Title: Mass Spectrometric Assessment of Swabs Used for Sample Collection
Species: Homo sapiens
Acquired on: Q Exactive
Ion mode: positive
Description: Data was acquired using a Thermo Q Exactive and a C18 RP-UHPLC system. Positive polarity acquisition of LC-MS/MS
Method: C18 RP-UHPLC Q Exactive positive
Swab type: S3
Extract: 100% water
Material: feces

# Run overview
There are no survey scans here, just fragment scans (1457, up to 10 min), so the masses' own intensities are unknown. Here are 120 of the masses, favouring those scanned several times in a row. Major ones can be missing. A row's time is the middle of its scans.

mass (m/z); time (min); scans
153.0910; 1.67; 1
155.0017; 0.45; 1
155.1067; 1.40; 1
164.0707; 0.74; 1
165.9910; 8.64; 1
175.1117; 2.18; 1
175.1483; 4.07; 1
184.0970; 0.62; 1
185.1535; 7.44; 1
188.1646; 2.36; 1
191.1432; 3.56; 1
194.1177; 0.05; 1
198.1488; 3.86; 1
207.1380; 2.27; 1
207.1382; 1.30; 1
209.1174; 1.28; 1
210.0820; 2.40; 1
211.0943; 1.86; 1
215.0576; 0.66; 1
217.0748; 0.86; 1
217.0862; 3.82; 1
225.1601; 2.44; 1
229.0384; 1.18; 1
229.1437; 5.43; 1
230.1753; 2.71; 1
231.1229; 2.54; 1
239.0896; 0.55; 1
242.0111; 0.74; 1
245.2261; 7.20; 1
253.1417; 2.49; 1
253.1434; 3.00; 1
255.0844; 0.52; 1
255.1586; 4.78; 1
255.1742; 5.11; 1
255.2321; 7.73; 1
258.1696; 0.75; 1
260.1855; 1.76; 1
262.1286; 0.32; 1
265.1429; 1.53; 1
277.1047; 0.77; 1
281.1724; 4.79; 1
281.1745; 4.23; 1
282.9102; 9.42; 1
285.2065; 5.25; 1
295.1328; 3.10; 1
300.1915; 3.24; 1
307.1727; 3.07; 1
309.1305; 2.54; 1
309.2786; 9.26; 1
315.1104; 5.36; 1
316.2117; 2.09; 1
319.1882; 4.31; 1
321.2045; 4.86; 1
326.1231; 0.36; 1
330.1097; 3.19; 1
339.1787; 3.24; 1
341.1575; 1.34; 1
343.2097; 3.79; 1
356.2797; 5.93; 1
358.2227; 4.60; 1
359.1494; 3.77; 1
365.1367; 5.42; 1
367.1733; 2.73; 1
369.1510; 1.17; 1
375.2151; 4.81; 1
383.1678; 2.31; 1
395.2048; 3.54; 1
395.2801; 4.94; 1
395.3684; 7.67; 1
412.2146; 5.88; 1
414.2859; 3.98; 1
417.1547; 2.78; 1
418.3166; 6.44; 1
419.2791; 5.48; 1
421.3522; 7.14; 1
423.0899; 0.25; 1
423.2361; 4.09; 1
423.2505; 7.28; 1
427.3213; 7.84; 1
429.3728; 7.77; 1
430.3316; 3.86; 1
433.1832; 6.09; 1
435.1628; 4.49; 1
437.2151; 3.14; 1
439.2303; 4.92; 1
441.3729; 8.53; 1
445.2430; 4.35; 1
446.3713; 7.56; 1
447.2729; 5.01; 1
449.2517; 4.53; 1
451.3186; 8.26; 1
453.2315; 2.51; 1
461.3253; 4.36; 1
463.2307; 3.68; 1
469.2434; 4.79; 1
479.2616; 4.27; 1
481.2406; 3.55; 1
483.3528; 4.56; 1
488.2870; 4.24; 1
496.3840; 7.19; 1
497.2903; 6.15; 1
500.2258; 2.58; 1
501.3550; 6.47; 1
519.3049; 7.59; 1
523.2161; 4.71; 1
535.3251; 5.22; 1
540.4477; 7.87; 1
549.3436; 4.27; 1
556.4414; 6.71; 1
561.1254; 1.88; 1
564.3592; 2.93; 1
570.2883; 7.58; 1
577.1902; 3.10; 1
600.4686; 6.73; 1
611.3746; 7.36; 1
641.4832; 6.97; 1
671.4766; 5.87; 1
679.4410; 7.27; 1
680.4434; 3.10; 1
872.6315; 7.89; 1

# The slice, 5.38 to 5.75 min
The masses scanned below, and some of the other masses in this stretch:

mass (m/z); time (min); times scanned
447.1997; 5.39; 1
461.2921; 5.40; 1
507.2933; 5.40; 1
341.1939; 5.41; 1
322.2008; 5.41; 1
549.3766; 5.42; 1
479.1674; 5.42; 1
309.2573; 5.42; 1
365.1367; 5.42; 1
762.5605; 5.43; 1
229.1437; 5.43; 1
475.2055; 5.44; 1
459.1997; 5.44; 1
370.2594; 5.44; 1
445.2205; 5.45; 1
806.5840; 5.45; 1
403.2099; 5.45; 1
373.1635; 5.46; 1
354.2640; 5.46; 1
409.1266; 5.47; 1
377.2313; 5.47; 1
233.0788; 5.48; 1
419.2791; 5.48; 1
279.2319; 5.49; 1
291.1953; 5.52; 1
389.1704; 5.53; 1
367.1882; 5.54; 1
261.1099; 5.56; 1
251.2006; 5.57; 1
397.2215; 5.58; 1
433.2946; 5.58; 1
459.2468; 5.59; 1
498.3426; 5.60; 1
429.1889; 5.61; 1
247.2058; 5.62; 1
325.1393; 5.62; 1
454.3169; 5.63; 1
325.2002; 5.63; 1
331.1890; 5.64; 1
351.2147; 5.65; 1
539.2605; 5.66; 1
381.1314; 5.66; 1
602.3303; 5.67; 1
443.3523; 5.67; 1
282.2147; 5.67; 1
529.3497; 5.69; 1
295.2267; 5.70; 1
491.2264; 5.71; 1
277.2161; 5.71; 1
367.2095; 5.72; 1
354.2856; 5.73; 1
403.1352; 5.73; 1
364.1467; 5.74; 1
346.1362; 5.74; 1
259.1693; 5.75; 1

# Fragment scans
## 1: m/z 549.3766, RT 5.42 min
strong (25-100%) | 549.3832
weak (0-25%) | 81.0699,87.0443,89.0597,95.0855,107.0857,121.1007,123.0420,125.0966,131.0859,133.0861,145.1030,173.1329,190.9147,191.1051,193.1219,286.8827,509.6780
Small ions: 173.1329 C13H17+, 133.0861 C6H13O3+, 131.0859 C10H11+, 125.0966 C8H13O+, 107.0857 C8H11+, 95.0855 C7H11+, 89.0597 C4H9O2+, 87.0443 C4H7O2+, 81.0699 C6H9+. Commonly read as 133.0861 (polyethylene glycol unit), 89.0597 (polyethylene glycol unit), though other structures fit. Formula candidates: C30H54NaO7+, score 0.11.

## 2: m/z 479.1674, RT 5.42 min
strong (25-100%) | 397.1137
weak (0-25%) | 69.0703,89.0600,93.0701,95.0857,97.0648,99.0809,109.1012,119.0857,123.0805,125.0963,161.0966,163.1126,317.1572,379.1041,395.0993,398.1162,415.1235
Ion formula probably C25H28NaO8+. This ion alone may not settle the call. Much of the strong signal is not assigned to this ion.

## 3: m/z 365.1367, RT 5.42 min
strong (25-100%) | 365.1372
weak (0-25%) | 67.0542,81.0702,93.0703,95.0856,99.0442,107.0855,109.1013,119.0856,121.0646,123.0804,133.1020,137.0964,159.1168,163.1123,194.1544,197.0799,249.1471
Ion formula probably C20H22NaO5+. This scan alone may not settle the call.
Fragment ions:
365.1372: precursor
163.1123: C11H15O+
159.1168: C12H15+
137.0964: C9H13O+
133.1020: C10H13+
123.0804: C8H11O+
121.0646: C8H9O+
119.0856: C9H11+
109.1013: C8H13+
107.0855: C8H11+
99.0442: C5H7O2+
95.0856: C7H11+
93.0703: C7H9+
81.0702: C6H9+
67.0542: C5H7+

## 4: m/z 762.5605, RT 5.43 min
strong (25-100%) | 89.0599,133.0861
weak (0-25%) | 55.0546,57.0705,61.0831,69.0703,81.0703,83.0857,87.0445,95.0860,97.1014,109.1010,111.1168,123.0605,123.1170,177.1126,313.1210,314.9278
Ion formula probably C37H80NO14+.
Fragment ions:
177.1126: C8H17O4+
133.0861: C6H13O3+
123.1170: C9H15+
111.1168: C8H15+
109.1010: C8H13+
97.1014: C7H13+
95.0860: C7H11+
89.0599: C4H9O2+
87.0445: C4H7O2+
83.0857: C6H11+
81.0703: C6H9+
69.0703: C5H9+
57.0705: C4H9+
55.0546: C4H7+

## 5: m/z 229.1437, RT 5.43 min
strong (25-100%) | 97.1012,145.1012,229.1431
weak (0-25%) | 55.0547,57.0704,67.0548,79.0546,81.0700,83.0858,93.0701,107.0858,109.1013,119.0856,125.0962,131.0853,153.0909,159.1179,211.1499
Ion formula probably C12H21O4+.
Fragment ions:
229.1431: precursor
153.0909: C9H13O2+ (loss of C3H8O2)
145.1012: C11H13+
131.0853: C10H11+
125.0962: C8H13O+
119.0856: C9H11+
109.1013: C8H13+
107.0858: C8H11+
97.1012: C7H13+
93.0701: C7H9+
83.0858: C6H11+
81.0700: C6H9+
79.0546: C6H7+
67.0548: C5H7+
57.0704: C4H9+
55.0547: C4H7+

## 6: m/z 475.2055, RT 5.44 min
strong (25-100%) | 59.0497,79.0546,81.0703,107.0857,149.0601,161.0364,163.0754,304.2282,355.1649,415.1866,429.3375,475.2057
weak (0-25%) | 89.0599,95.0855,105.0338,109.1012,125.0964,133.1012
Small ions: 133.1012 C10H13+, 125.0964 C8H13O+, 109.1012 C8H13+, 107.0857 C8H11+, 95.0855 C7H11+, 89.0599 C4H9O2+, 81.0703 C6H9+, 79.0546 C6H7+, 59.0497 C3H7O+. Commonly read as 89.0599 (polyethylene glycol unit), though other structures fit.

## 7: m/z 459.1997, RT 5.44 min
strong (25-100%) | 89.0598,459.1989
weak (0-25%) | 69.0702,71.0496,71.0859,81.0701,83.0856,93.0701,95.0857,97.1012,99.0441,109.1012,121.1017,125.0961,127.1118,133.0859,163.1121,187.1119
Small ions: 163.1121 C11H15O+, 133.0859 C6H13O3+, 127.1118 C8H15O+, 125.0961 C8H13O+, 121.1017 C9H13+, 109.1012 C8H13+, 99.0441 C5H7O2+, 97.1012 C7H13+, 95.0857 C7H11+, 93.0701 C7H9+, 89.0598 C4H9O2+, 83.0856 C6H11+, 81.0701 C6H9+, 71.0859 C5H11+, 71.0496 C4H7O+, 69.0702 C5H9+. Commonly read as 133.0859 (polyethylene glycol unit), 89.0598 (polyethylene glycol unit), though other structures fit. Formula candidates: C25H31O8+, score 0.26.

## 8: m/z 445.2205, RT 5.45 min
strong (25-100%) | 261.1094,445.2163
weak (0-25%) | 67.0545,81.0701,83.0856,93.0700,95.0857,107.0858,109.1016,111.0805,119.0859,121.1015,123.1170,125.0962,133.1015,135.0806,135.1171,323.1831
Small ions: 135.1171 C10H15+, 135.0806 C9H11O+, 133.1015 C10H13+, 125.0962 C8H13O+, 123.1170 C9H15+, 121.1015 C9H13+, 119.0859 C9H11+, 111.0805 C7H11O+, 109.1016 C8H13+, 107.0858 C8H11+, 95.0857 C7H11+, 93.0700 C7H9+, 83.0856 C6H11+, 81.0701 C6H9+, 67.0545 C5H7+.

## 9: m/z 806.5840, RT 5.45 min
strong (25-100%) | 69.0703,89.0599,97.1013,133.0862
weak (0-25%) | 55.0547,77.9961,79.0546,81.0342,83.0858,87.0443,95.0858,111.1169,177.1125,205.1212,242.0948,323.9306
Small ions: 133.0862 C6H13O3+, 111.1169 C8H15+, 97.1013 C7H13+, 95.0858 C7H11+, 89.0599 C4H9O2+, 87.0443 C4H7O2+, 83.0858 C6H11+, 81.0342 C5H5O+, 69.0703 C5H9+, 55.0547 C4H7+. Commonly read as 133.0862 (polyethylene glycol unit), 89.0599 (polyethylene glycol unit), though other structures fit.

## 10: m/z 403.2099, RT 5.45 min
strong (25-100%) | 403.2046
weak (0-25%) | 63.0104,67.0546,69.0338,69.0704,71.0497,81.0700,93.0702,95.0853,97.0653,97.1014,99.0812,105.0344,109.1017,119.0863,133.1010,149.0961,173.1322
Small ions: 173.1322 C13H17+, 149.0961 C10H13O+, 133.1010 C10H13+, 109.1017 C8H13+, 99.0812 C6H11O+, 97.1014 C7H13+, 97.0653 C6H9O+, 95.0853 C7H11+, 93.0702 C7H9+, 81.0700 C6H9+, 71.0497 C4H7O+, 69.0704 C5H9+, 69.0338 C4H5O+, 67.0546 C5H7+. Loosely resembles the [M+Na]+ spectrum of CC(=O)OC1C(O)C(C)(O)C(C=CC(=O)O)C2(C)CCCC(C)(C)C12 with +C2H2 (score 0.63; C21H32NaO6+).

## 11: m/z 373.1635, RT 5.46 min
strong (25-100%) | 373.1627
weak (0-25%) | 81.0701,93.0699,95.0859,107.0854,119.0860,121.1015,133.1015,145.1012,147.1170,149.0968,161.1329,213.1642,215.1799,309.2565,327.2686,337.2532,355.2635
Ion formula probably C19H26NaO6+. This scan alone may not settle the call.
Fragment ions:
373.1627: precursor
215.1799: C16H23+
213.1642: C16H21+
161.1329: C12H17+
149.0968: C10H13O+
147.1170: C11H15+
145.1012: C11H13+
133.1015: C10H13+
121.1015: C9H13+
119.0860: C9H11+
107.0854: C8H11+
95.0859: C7H11+
93.0699: C7H9+
81.0701: C6H9+

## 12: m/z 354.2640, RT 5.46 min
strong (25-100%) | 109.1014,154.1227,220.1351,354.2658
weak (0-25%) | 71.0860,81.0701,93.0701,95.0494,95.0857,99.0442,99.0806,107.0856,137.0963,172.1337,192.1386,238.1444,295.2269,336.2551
Ion formula probably C20H36NO4+.
Fragment ions:
354.2658: precursor
336.2551: C20H34NO3+ (loss of H2O)
295.2269: C18H31O3+ (loss of C2H5NO)
238.1444: C13H20NO3+
192.1386: C12H18NO+
172.1337: C9H18NO2+
154.1227: C9H16NO+
137.0963: C9H13O+
109.1014: C8H13+
107.0856: C8H11+
99.0806: C6H11O+
99.0442: C5H7O2+
95.0857: C7H11+
95.0494: C6H7O+
93.0701: C7H9+
81.0701: C6H9+
71.0860: C5H11+

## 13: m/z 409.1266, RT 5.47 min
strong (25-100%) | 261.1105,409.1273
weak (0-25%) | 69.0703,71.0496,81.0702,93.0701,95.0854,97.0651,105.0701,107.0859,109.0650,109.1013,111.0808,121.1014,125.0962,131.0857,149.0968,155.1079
Ion formula probably C21H22NaO7+.
Fragment ions:
409.1273: precursor
261.1105: C13H18NaO4+
149.0968: C10H13O+
131.0857: C10H11+
125.0962: C8H13O+
121.1014: C9H13+
111.0808: C7H11O+
109.1013: C8H13+
109.0650: C7H9O+
107.0859: C8H11+
105.0701: C8H9+
97.0651: C6H9O+
95.0854: C7H11+
93.0701: C7H9+
81.0702: C6H9+
71.0496: C4H7O+
69.0703: C5H9+

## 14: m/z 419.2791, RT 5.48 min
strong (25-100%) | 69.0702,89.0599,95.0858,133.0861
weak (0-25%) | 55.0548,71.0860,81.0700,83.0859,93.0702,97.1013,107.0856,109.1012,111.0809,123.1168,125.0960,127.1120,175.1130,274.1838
Formula candidates: C25H39O5+, score 0.86. Under C25H39O5+: assigned ions: 127.1120 C8H15O+, 125.0960 C8H13O+, 123.1168 C9H15+, 111.0809 C7H11O+, 109.1012 C8H13+, 107.0856 C8H11+, 97.1013 C7H13+, 95.0858 C7H11+, 93.0702 C7H9+, 83.0859 C6H11+, 81.0700 C6H9+, 71.0860 C5H11+, 69.0702 C5H9+, 55.0548 C4H7+.

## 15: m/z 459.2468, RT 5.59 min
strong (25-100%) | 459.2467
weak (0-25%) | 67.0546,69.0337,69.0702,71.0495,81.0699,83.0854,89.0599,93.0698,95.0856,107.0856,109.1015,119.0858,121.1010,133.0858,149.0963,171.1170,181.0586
Small ions: 171.1170 C13H15+, 149.0963 C10H13O+, 133.0858 C6H13O3+, 121.1010 C9H13+, 119.0858 C9H11+, 109.1015 C8H13+, 107.0856 C8H11+, 95.0856 C7H11+, 93.0698 C7H9+, 89.0599 C4H9O2+, 83.0854 C6H11+, 81.0699 C6H9+, 71.0495 C4H7O+, 69.0702 C5H9+, 69.0337 C4H5O+, 67.0546 C5H7+. Commonly read as 133.0858 (polyethylene glycol unit), 89.0599 (polyethylene glycol unit), though other structures fit. Formula candidates: C23H36N2NaO6+, score 0.18.

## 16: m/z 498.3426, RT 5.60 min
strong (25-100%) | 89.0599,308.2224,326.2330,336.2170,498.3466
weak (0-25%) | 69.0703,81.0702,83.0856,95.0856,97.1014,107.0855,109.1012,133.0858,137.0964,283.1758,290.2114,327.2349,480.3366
Formula candidates: C27H48NO7+, score 0.87. Under C27H48NO7+: fragments: 336.2170 C19H30NO4+, 326.2330 C18H32NO4+, 308.2224 C18H30NO3+, 290.2114 C18H28NO2+, 283.1758 C12H27O7+, 137.0964 C9H13O+, 109.1012 C8H13+, 107.0855 C8H11+, 97.1014 C7H13+, 95.0856 C7H11+, 83.0856 C6H11+, 81.0702 C6H9+, 69.0703 C5H9+.

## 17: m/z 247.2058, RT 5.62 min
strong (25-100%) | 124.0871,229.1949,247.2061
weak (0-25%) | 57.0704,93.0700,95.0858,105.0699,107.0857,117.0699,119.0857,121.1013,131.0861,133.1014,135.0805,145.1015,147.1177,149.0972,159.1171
Composition C17H27O+; not identified further.
Fragment ions:
247.2061: precursor
229.1949: C17H25+ (loss of H2O)
159.1171: C12H15+ (loss of C5H12O)
149.0972: C10H13O+ (loss of C7H14)
147.1177: C11H15+
145.1015: C11H13+
135.0805: C9H11O+
133.1014: C10H13+
131.0861: C10H11+
121.1013: C9H13+
119.0857: C9H11+
117.0699: C9H9+
107.0857: C8H11+
105.0699: C8H9+
95.0858: C7H11+
93.0700: C7H9+
57.0704: C4H9+

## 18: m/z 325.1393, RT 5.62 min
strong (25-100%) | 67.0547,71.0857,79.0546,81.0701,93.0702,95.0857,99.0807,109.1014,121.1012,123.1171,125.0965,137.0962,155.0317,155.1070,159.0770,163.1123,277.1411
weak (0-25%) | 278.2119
Small ions: 163.1123 C11H15O+, 159.0770 C6H11N2O3+, 155.1070 C9H15O2+, 137.0962 C9H13O+, 125.0965 C8H13O+, 123.1171 C9H15+, 121.1012 C9H13+, 109.1014 C8H13+, 99.0807 C6H11O+, 95.0857 C7H11+, 93.0702 C7H9+, 81.0701 C6H9+, 79.0546 C6H7+, 71.0857 C5H11+, 67.0547 C5H7+.

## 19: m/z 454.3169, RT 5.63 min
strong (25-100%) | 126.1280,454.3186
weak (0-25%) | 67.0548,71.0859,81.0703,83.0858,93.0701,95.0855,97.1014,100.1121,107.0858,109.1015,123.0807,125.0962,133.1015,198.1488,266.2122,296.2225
Ion formula probably C25H44NO6+.
Fragment ions:
454.3186: precursor
296.2225: C17H30NO3+
266.2122: C16H28NO2+
198.1488: C11H20NO2+
133.1015: C10H13+
126.1280: C8H16N+
125.0962: C8H13O+
123.0807: C8H11O+
109.1015: C8H13+
107.0858: C8H11+
100.1121: C6H14N+
97.1014: C7H13+
95.0855: C7H11+
93.0701: C7H9+
83.0858: C6H11+
81.0703: C6H9+
71.0859: C5H11+
67.0548: C5H7+

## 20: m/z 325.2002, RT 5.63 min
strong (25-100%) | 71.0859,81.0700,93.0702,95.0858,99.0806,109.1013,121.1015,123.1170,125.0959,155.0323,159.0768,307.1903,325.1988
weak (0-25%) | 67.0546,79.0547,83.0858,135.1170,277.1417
Precursor loses H2O to 307.1903. Small ions: 135.1170 C10H15+, 125.0959 C8H13O+, 123.1170 C9H15+, 121.1015 C9H13+, 109.1013 C8H13+, 99.0806 C6H11O+, 95.0858 C7H11+, 93.0702 C7H9+, 83.0858 C6H11+, 81.0700 C6H9+, 79.0547 C6H7+, 71.0859 C5H11+, 67.0546 C5H7+.

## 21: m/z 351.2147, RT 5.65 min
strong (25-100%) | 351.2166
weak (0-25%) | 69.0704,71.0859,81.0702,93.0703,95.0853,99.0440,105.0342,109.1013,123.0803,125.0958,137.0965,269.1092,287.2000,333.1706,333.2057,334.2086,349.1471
Ion formula probably C18H32NaO5+. This scan alone may not settle the call.
Fragment ions:
351.2166: precursor
137.0965: C9H13O+
125.0958: C8H13O+
123.0803: C8H11O+
109.1013: C8H13+
105.0342: C7H5O+
99.0440: C5H7O2+
95.0853: C7H11+
93.0703: C7H9+
81.0702: C6H9+
71.0859: C5H11+
69.0704: C5H9+

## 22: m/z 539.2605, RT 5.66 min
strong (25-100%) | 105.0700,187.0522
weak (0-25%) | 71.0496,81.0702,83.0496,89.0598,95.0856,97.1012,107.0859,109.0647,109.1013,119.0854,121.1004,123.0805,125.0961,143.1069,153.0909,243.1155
Small ions: 143.1069 C8H15O2+, 125.0961 C8H13O+, 123.0805 C8H11O+, 119.0854 C9H11+, 109.1013 C8H13+, 109.0647 C7H9O+, 107.0859 C8H11+, 105.0700 C8H9+, 97.1012 C7H13+, 95.0856 C7H11+, 89.0598 C4H9O2+, 83.0496 C5H7O+, 81.0702 C6H9+, 71.0496 C4H7O+. Commonly read as 89.0598 (polyethylene glycol unit), though other structures fit. Formula candidates: C29H40NaO8+, score 0.18.

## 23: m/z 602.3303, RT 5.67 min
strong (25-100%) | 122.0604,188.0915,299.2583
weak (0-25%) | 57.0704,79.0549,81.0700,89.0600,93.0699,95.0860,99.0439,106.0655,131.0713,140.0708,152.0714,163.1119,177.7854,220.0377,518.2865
Small ions: 163.1119 C11H15O+, 152.0714 C8H10NO2+, 140.0708 C7H10NO2+, 122.0604 C7H8NO+, 106.0655 C7H8N+, 99.0439 C5H7O2+, 95.0860 C7H11+, 93.0699 C7H9+, 89.0600 C4H9O2+, 81.0700 C6H9+, 79.0549 C6H7+, 57.0704 C4H9+. Formula candidates: C31H49NNaO9+, score 0.22.

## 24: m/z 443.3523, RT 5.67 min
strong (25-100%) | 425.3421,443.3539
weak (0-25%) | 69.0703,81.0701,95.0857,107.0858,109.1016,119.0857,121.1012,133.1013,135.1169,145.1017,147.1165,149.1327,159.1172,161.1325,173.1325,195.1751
Composition C29H47O3+; not identified further.
Fragment ions:
443.3539: precursor
425.3421: C29H45O2+ (loss of H2O)
195.1751: C13H23O+
173.1325: C13H17+
161.1325: C12H17+
159.1172: C12H15+
149.1327: C11H17+
147.1165: C11H15+
145.1017: C11H13+
135.1169: C10H15+
133.1013: C10H13+
121.1012: C9H13+
119.0857: C9H11+
109.1016: C8H13+
107.0858: C8H11+
95.0857: C7H11+
81.0701: C6H9+
69.0703: C5H9+

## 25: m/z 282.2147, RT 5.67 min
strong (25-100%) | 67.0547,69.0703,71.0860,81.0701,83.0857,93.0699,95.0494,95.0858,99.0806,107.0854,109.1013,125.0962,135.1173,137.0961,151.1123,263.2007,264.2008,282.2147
Ion formula probably C17H29O3+. What was isolated is the M+1 isotope of that ion.

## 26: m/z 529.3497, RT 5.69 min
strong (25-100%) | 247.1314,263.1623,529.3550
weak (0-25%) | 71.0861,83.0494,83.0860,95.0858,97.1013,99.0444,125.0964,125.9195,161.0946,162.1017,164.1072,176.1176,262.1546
Small ions: 164.1072 C10H14NO+, 125.0964 C8H13O+, 99.0444 C5H7O2+, 97.1013 C7H13+, 95.0858 C7H11+, 83.0860 C6H11+, 83.0494 C5H7O+, 71.0861 C5H11+. Formula candidates: C30H50NaO6+, score 0.17.

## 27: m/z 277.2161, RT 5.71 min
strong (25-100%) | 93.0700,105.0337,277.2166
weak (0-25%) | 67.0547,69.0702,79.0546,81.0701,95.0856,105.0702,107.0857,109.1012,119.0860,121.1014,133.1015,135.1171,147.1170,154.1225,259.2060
Composition C18H29O2+; not identified further. Class: Fatty Acyls.
Fragment ions:
277.2166: precursor
259.2060: C18H27O+ (loss of H2O)
147.1170: C11H15+
135.1171: C10H15+
133.1015: C10H13+
121.1014: C9H13+
119.0860: C9H11+
109.1012: C8H13+
107.0857: C8H11+
105.0702: C8H9+
105.0337: C7H5O+
95.0856: C7H11+
93.0700: C7H9+
81.0701: C6H9+
79.0546: C6H7+
69.0702: C5H9+
67.0547: C5H7+

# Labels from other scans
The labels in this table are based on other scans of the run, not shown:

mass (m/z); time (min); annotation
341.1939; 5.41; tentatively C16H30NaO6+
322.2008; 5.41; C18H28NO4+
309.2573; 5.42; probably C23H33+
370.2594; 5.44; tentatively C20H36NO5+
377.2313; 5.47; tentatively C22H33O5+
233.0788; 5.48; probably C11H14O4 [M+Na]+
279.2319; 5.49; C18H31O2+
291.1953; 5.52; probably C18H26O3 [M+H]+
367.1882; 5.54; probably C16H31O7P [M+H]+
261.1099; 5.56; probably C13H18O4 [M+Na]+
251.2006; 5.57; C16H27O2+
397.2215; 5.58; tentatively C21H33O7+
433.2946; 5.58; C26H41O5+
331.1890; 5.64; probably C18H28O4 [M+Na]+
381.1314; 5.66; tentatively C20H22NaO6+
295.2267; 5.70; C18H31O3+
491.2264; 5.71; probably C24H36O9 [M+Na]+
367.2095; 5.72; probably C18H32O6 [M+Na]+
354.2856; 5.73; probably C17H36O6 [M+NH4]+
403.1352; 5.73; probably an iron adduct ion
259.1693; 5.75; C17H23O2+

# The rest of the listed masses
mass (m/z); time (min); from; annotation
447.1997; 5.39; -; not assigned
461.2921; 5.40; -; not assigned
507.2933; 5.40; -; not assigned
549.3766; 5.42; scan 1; not assigned
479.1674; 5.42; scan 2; tentatively C25H28NaO8+ (the spectrum may be mixed)
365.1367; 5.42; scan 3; tentatively C20H22NaO5+
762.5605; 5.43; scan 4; tentatively C37H80NO14+
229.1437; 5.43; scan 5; tentatively C12H21O4+
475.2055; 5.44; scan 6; not assigned
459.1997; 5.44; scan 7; not assigned
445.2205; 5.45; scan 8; not assigned
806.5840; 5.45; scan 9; not assigned
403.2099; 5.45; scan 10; not assigned
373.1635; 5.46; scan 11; tentatively C19H26NaO6+
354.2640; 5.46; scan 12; tentatively C20H36NO4+
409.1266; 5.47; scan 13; tentatively C21H22NaO7+
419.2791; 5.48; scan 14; not assigned
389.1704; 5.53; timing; probably [M+Na]+ of the molecule that gives 367.1882 (C16H31O7P)
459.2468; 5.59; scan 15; not assigned
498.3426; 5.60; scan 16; not assigned
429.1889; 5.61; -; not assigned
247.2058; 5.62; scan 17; C17H27O+
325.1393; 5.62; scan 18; not assigned
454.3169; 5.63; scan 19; tentatively C25H44NO6+
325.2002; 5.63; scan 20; not assigned
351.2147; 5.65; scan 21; tentatively C18H32NaO5+
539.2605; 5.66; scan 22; not assigned
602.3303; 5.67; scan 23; not assigned
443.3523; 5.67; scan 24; C29H47O3+
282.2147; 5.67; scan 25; perhaps an isotope peak of C17H29O3+
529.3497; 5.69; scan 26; not assigned
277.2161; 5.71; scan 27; C18H29O2+
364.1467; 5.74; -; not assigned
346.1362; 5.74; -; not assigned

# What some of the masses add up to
- At 5.54 min, 2 masses probably come from one molecule, C16H31O7P: 367.1882 [M+H]+ and 389.1704 [M+Na]+.